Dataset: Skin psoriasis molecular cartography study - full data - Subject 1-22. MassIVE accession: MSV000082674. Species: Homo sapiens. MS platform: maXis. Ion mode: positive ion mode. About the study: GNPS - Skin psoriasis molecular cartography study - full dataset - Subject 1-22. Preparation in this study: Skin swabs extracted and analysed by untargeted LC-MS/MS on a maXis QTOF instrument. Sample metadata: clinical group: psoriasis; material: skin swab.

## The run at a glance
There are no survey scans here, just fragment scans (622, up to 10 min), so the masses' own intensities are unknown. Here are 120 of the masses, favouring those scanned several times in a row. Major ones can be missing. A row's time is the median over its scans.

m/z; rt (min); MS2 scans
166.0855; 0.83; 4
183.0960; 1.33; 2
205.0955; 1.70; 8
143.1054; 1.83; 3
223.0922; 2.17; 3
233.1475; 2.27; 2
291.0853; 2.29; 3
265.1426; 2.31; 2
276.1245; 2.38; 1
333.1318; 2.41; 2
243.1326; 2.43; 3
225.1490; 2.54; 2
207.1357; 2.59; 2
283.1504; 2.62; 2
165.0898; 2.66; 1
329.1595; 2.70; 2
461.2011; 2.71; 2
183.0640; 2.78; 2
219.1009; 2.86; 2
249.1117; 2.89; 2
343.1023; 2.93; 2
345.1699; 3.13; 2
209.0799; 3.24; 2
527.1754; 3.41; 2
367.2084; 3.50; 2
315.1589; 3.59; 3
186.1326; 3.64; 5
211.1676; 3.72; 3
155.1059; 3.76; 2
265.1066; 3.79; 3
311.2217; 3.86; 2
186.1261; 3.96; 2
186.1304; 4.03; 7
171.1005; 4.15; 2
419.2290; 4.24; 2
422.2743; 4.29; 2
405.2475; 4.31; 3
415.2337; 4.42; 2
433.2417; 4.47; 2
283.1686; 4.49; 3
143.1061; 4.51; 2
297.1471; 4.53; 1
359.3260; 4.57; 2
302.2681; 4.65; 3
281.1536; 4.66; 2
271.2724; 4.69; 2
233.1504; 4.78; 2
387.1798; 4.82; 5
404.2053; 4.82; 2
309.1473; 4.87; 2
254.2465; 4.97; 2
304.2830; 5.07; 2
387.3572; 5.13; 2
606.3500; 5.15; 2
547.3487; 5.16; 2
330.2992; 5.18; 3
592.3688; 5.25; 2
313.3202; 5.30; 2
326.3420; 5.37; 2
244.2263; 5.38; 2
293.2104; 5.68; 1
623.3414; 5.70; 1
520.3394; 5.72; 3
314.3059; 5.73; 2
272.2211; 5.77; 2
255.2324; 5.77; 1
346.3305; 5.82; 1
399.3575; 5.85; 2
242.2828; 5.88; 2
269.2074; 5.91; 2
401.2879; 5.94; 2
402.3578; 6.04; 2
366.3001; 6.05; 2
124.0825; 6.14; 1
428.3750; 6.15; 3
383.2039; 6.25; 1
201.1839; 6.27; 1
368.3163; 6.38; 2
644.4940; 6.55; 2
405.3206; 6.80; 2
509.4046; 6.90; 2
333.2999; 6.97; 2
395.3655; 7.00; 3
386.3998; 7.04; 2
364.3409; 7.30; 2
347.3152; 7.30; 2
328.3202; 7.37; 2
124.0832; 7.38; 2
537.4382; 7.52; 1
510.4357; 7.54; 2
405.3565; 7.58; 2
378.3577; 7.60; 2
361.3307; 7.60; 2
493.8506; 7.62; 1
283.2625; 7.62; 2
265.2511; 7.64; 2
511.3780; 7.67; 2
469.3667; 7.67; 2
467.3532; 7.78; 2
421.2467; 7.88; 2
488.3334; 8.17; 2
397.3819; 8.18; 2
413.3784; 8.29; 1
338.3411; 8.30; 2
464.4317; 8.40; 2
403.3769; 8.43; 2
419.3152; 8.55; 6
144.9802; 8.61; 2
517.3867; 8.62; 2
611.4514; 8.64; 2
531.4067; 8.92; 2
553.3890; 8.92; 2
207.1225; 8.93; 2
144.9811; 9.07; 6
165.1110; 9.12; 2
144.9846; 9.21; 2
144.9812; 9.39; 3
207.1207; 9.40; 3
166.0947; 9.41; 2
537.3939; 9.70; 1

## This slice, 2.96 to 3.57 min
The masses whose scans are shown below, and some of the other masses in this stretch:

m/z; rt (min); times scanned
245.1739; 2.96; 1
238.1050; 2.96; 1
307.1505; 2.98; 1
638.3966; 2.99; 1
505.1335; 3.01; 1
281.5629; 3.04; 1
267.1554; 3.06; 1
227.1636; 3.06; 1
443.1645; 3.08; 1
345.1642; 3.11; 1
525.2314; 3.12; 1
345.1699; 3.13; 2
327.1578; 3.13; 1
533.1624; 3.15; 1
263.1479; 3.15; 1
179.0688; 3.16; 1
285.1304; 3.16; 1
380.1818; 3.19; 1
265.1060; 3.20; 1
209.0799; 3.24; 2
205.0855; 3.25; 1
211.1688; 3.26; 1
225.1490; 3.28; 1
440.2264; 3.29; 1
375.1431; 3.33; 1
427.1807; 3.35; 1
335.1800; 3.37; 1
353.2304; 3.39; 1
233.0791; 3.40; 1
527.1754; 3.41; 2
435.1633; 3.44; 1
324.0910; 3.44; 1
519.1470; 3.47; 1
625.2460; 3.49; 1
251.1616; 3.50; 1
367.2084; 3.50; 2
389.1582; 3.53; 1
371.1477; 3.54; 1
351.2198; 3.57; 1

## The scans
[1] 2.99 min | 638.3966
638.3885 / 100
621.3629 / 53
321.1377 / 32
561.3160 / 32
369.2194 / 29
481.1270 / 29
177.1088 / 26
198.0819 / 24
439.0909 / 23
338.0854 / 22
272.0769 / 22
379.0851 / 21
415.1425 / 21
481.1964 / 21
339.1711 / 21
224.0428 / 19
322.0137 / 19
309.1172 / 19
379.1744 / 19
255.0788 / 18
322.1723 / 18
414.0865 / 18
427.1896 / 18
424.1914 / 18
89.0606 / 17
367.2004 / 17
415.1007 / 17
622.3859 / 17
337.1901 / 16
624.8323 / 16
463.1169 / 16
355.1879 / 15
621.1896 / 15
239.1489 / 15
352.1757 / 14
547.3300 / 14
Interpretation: Mass differences fit C3H9NO2 to 547.3300. Small ions: 89.0606 C4H9O2+. Commonly read as 89.0606 (polyethylene glycol unit), though other structures fit.

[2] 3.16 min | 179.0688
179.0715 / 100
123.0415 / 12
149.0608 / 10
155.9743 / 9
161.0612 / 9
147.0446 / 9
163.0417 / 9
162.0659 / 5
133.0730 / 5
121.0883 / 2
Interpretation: Tentative composition C10H11O3+. This scan alone may not settle the call.

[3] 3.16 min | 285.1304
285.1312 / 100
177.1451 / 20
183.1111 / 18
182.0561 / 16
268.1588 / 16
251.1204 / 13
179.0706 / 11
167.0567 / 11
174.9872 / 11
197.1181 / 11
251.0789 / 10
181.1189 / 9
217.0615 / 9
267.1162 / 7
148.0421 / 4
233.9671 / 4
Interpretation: Composition C12H22NaO6+; not identified further. This ion alone may not settle the call.

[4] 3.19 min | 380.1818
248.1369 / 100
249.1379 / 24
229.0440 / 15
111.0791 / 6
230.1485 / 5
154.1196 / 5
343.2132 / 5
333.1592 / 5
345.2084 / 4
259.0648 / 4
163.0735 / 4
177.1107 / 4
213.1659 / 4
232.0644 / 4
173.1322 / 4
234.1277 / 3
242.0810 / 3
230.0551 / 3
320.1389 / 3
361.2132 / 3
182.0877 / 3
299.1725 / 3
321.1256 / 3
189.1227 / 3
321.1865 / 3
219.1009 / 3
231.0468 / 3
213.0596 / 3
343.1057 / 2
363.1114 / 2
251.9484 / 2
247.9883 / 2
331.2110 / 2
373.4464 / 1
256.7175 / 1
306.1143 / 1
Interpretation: Likely formula C18H25N3O6 ([M+H]+, ion C18H26N3O6+). This scan alone may not settle the call. Estimated probability 0.85.
Annotated peaks:
m/z 229.0440 C8H9N2O6+
m/z 230.1485 C10H20N3O3+
Candidates for C18H25N3O6 [M+H]+, with the chance of each:
0.35 CCCCCC(=O)Cc1cnc2ccn(C3OC(CO)C(O)C3O)c(=O)n12
0.65 not listed

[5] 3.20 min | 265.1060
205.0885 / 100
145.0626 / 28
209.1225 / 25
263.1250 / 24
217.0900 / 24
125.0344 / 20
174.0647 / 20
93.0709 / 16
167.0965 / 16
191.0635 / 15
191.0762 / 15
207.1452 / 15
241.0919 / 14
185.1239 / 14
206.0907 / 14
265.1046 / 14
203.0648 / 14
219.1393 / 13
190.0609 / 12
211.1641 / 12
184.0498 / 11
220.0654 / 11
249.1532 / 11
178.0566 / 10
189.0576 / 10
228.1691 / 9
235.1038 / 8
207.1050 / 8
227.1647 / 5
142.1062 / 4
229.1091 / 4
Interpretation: Tentative composition C14H17O5+. This scan alone may not settle the call. Some main peaks are unassigned, so the spectrum may be mixed.

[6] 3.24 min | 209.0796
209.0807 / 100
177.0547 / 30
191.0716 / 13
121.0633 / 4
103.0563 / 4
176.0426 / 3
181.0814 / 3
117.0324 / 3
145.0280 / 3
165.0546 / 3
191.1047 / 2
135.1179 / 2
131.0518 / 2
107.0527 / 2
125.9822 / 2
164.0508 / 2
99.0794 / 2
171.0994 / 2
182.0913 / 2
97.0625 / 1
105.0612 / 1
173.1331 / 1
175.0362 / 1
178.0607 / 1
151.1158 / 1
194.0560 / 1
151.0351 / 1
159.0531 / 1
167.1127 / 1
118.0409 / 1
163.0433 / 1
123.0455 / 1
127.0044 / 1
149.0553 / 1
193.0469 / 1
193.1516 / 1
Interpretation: Likely formula C11H12O4 ([M+H]+, ion C11H13O4+). This scan alone may not settle the call. Estimated probability 0.91.
Annotated peaks:
m/z 117.0324 C8H5O+ (loss of C3H8O3)
m/z 145.0280 C9H5O2+
m/z 165.0546 C9H9O3+ (loss of C2H4O)
m/z 177.0547 C10H9O3+ (loss of CH4O)
m/z 209.0807 C11H13O4+ precursor
Candidates for C11H12O4 [M+H]+, with the chance of each:
0.13 Sinapaldehyde, COc1cc(C=CC=O)cc(OC)c1O
0.87 not listed

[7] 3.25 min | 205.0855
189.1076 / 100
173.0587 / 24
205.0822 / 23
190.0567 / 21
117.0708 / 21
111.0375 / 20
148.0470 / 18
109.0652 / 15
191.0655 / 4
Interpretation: Composition C12H13O3+; not identified further. This scan alone may not settle the call. Some main peaks are unassigned, so the spectrum may be mixed.

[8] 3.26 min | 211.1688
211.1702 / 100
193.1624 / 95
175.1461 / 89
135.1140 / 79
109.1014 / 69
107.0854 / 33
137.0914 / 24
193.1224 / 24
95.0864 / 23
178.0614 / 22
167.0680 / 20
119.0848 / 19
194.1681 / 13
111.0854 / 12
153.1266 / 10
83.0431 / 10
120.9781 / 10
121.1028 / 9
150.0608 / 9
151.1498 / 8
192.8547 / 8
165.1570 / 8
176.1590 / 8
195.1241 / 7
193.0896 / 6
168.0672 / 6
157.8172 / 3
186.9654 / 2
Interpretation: Composition C13H23O2+; not identified further. This scan alone may not settle the call.

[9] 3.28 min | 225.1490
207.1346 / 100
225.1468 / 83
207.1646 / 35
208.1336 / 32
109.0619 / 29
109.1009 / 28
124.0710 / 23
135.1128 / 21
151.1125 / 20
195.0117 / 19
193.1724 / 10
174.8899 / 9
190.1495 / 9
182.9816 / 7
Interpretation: Composition C13H21O3+; not identified further. This scan alone may not settle the call.

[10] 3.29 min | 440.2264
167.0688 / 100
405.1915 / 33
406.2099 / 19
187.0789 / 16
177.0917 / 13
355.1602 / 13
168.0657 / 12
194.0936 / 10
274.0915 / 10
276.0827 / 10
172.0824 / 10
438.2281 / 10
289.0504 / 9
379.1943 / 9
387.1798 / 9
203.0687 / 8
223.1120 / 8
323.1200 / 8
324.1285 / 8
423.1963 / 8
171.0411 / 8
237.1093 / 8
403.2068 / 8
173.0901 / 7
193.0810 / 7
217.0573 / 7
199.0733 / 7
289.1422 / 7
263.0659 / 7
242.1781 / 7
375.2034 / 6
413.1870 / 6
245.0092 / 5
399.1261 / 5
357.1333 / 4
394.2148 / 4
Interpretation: Likely formula C22H30O8 ([M+NH4]+, ion C22H34NO8+). Estimated probability 0.76.
Annotated peaks:
m/z 167.0688 C9H11O3+
m/z 168.0657 C8H10NO3+
m/z 177.0917 C11H13O2+
m/z 194.0936 C11H14O3+•
m/z 203.0687 C12H11O3+
m/z 223.1120 C16H15O+
m/z 274.0915 C11H16NO7+
m/z 276.0827 C11H16O8+•
m/z 289.1422 C17H21O4+
m/z 355.1602 C17H25NO7+•
m/z 387.1798 C22H27O6+ (loss of 2 H2O + NH3)
m/z 405.1915 C22H29O7+ (loss of H2O + NH3)
Candidates for C22H30O8 [M+NH4]+, with the chance of each:
0.38 5,5'-Dimethoxysecoisolariciresinol, COc1cc(CC(CO)C(CO)Cc2cc(OC)c(O)c(OC)c2)cc(OC)c1O
0.62 not listed

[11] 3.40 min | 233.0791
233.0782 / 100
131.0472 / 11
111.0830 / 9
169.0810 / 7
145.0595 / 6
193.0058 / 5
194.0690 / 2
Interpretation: Tentative composition C11H14NaO4+. This scan alone may not settle the call.

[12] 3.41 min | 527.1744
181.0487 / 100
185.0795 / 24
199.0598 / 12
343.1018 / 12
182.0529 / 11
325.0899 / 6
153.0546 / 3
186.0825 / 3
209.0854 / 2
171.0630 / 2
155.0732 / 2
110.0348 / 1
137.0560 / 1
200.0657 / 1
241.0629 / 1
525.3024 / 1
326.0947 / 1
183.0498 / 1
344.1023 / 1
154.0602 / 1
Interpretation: Tentatively COc1cc(C(=O)OCC2OC(Oc3cc(OC)c(OC)c(OC)c3)C(O)C(O)C2O)cc(OC)c1O or a related isomer (C24H30O13, [M+H]+). Estimated probability 0.53. Class: Tannins.
Annotated peaks:
m/z 181.0487 C9H9O4+
m/z 185.0795 C9H13O4+
m/z 199.0598 C9H11O5+
m/z 325.0899 C15H17O8+
m/z 343.1018 C15H19O9+
Candidates for C24H30O13 [M+H]+, with the chance of each:
0.12 COc1cc(C(=O)OCC2OC(Oc3cc(OC)c(OC)c(OC)c3)C(O)C(O)C2O)cc(OC)c1O
0.04 COc1cc(OC)c(OC2OC(COC(=O)c3cc(OC)c(O)c(OC)c3)C(O)C(O)C2O)c(OC)c1 (in silico)
0.84 not listed

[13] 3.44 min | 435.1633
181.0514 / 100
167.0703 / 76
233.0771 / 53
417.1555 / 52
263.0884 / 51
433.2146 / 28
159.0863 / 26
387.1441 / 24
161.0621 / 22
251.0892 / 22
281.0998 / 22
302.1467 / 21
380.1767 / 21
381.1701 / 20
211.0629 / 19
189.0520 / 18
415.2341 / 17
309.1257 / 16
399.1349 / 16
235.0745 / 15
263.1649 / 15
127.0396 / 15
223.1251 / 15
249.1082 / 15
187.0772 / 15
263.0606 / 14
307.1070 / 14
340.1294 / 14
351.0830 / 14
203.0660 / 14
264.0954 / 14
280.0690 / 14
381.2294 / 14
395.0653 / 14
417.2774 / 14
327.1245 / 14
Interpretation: Tentative composition C22H27O9+. This scan alone may not settle the call. Some main peaks are unassigned, so the spectrum may be mixed.

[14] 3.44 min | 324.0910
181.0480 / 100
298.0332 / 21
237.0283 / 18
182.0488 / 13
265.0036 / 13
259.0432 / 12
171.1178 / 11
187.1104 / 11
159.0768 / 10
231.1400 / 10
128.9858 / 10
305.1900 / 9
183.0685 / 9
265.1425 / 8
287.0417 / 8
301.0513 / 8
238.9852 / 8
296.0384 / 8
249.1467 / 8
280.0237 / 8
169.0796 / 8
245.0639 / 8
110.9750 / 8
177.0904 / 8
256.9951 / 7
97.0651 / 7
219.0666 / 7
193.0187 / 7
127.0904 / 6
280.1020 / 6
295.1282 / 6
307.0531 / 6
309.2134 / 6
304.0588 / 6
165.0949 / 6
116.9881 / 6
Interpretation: Tentative formulas, best first: C15H18NO5S+ 0.09. Small ions: 171.1178 C13H15+.

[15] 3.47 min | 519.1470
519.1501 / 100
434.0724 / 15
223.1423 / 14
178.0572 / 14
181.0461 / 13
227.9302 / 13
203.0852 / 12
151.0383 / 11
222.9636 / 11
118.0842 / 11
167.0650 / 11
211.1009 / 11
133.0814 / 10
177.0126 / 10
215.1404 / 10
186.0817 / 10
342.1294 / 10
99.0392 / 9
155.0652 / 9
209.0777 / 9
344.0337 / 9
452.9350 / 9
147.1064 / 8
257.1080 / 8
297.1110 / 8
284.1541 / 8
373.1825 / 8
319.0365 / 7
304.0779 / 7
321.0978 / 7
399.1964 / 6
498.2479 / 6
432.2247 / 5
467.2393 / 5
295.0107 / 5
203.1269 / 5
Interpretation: Composition C23H28NaO12+; not identified further. This ion alone may not settle the call.

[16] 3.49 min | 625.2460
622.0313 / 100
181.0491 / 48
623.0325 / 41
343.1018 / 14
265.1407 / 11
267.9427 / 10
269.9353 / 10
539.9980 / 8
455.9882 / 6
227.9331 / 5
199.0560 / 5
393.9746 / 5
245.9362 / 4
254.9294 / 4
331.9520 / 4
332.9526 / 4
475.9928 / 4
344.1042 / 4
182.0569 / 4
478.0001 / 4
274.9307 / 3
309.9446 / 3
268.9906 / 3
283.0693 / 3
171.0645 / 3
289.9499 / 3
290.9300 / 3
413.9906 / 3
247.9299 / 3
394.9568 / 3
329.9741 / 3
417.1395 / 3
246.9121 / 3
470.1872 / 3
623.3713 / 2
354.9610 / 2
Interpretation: Tentative composition C30H41O14+. Some main peaks are unassigned, so the spectrum may be mixed.

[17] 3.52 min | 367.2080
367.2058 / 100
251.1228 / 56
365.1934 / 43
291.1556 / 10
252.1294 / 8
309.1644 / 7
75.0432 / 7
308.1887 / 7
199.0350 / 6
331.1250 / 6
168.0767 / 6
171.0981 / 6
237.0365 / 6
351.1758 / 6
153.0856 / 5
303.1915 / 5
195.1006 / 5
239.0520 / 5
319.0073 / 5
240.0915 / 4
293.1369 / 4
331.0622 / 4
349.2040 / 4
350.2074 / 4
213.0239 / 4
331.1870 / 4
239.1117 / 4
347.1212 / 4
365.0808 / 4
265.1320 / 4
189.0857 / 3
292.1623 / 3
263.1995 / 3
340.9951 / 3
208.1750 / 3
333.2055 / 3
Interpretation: Tentative composition C18H32NaO6+.

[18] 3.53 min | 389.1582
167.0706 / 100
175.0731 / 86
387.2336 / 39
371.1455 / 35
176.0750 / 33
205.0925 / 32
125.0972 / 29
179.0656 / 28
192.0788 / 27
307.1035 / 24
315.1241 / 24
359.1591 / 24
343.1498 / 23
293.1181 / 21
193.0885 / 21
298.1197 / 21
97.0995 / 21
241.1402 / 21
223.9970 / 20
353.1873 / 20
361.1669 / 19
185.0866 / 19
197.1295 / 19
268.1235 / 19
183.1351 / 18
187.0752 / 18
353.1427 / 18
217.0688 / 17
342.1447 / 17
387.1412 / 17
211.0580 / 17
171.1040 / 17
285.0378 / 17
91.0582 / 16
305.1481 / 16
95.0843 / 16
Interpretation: Composition C21H25O7+; not identified further. This scan alone may not settle the call. Some main peaks are unassigned, so the spectrum may be mixed.

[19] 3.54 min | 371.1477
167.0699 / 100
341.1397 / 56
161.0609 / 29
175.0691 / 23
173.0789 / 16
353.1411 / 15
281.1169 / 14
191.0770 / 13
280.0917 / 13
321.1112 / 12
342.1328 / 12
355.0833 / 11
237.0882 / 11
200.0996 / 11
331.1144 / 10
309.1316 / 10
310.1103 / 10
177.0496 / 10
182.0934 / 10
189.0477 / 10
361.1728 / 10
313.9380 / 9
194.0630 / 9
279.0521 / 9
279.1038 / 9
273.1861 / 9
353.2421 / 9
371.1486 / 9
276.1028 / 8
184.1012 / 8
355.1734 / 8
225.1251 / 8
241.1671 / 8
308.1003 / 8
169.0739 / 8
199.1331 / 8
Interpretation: Tentative composition C21H23O6+. Estimated probability 0.59.
Annotated peaks:
m/z 167.0699 C9H11O3+
m/z 280.0917 C14H16O6+•
m/z 281.1169 C18H17O3+ (loss of C3H6O3)
m/z 321.1112 C20H17O4+
m/z 341.1397 C20H21O5+ (loss of CH2O)
m/z 371.1486 C21H23O6+ precursor

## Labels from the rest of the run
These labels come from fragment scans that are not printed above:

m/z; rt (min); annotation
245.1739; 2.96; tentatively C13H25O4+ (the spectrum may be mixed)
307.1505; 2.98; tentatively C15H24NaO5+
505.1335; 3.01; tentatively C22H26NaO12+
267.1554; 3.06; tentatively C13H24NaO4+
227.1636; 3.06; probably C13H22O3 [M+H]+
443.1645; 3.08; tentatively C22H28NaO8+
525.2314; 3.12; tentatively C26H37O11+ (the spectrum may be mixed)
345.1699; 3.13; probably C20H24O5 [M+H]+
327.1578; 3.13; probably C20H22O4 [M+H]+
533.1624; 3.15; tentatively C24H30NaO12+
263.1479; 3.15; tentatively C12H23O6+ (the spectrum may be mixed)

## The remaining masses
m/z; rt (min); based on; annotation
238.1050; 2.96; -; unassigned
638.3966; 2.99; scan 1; unassigned
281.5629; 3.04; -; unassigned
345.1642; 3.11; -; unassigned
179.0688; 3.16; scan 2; tentatively C10H11O3+
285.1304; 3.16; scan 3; probably C12H22NaO6+
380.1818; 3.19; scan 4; probably C18H25N3O6 [M+H]+
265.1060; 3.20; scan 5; tentatively C14H17O5+ (the spectrum may be mixed)
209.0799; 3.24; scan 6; probably C11H12O4 [M+H]+
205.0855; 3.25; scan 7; probably C12H13O3+ (the spectrum may be mixed)
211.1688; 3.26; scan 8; probably C13H23O2+
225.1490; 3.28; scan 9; probably C13H21O3+
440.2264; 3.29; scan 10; probably C22H30O8 [M+NH4]+
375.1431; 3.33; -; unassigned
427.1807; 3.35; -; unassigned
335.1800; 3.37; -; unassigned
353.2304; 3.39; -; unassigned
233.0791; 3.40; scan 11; tentatively C11H14NaO4+
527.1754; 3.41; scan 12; tentatively COc1cc(C(=O)OCC2OC(Oc3cc(OC)c(OC)c(OC)c3)C(O)C(O)C2O)cc(OC)c1O or an isomer, C24H30O13 [M+H]+
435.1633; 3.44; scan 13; tentatively C22H27O9+ (the spectrum may be mixed)
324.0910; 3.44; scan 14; unassigned
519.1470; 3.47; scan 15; probably C23H28NaO12+
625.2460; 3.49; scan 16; tentatively C30H41O14+ (the spectrum may be mixed)
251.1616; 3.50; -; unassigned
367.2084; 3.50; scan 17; tentatively C18H32NaO6+
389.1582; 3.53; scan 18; probably C21H25O7+ (the spectrum may be mixed)
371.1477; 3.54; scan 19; tentatively C21H23O6+
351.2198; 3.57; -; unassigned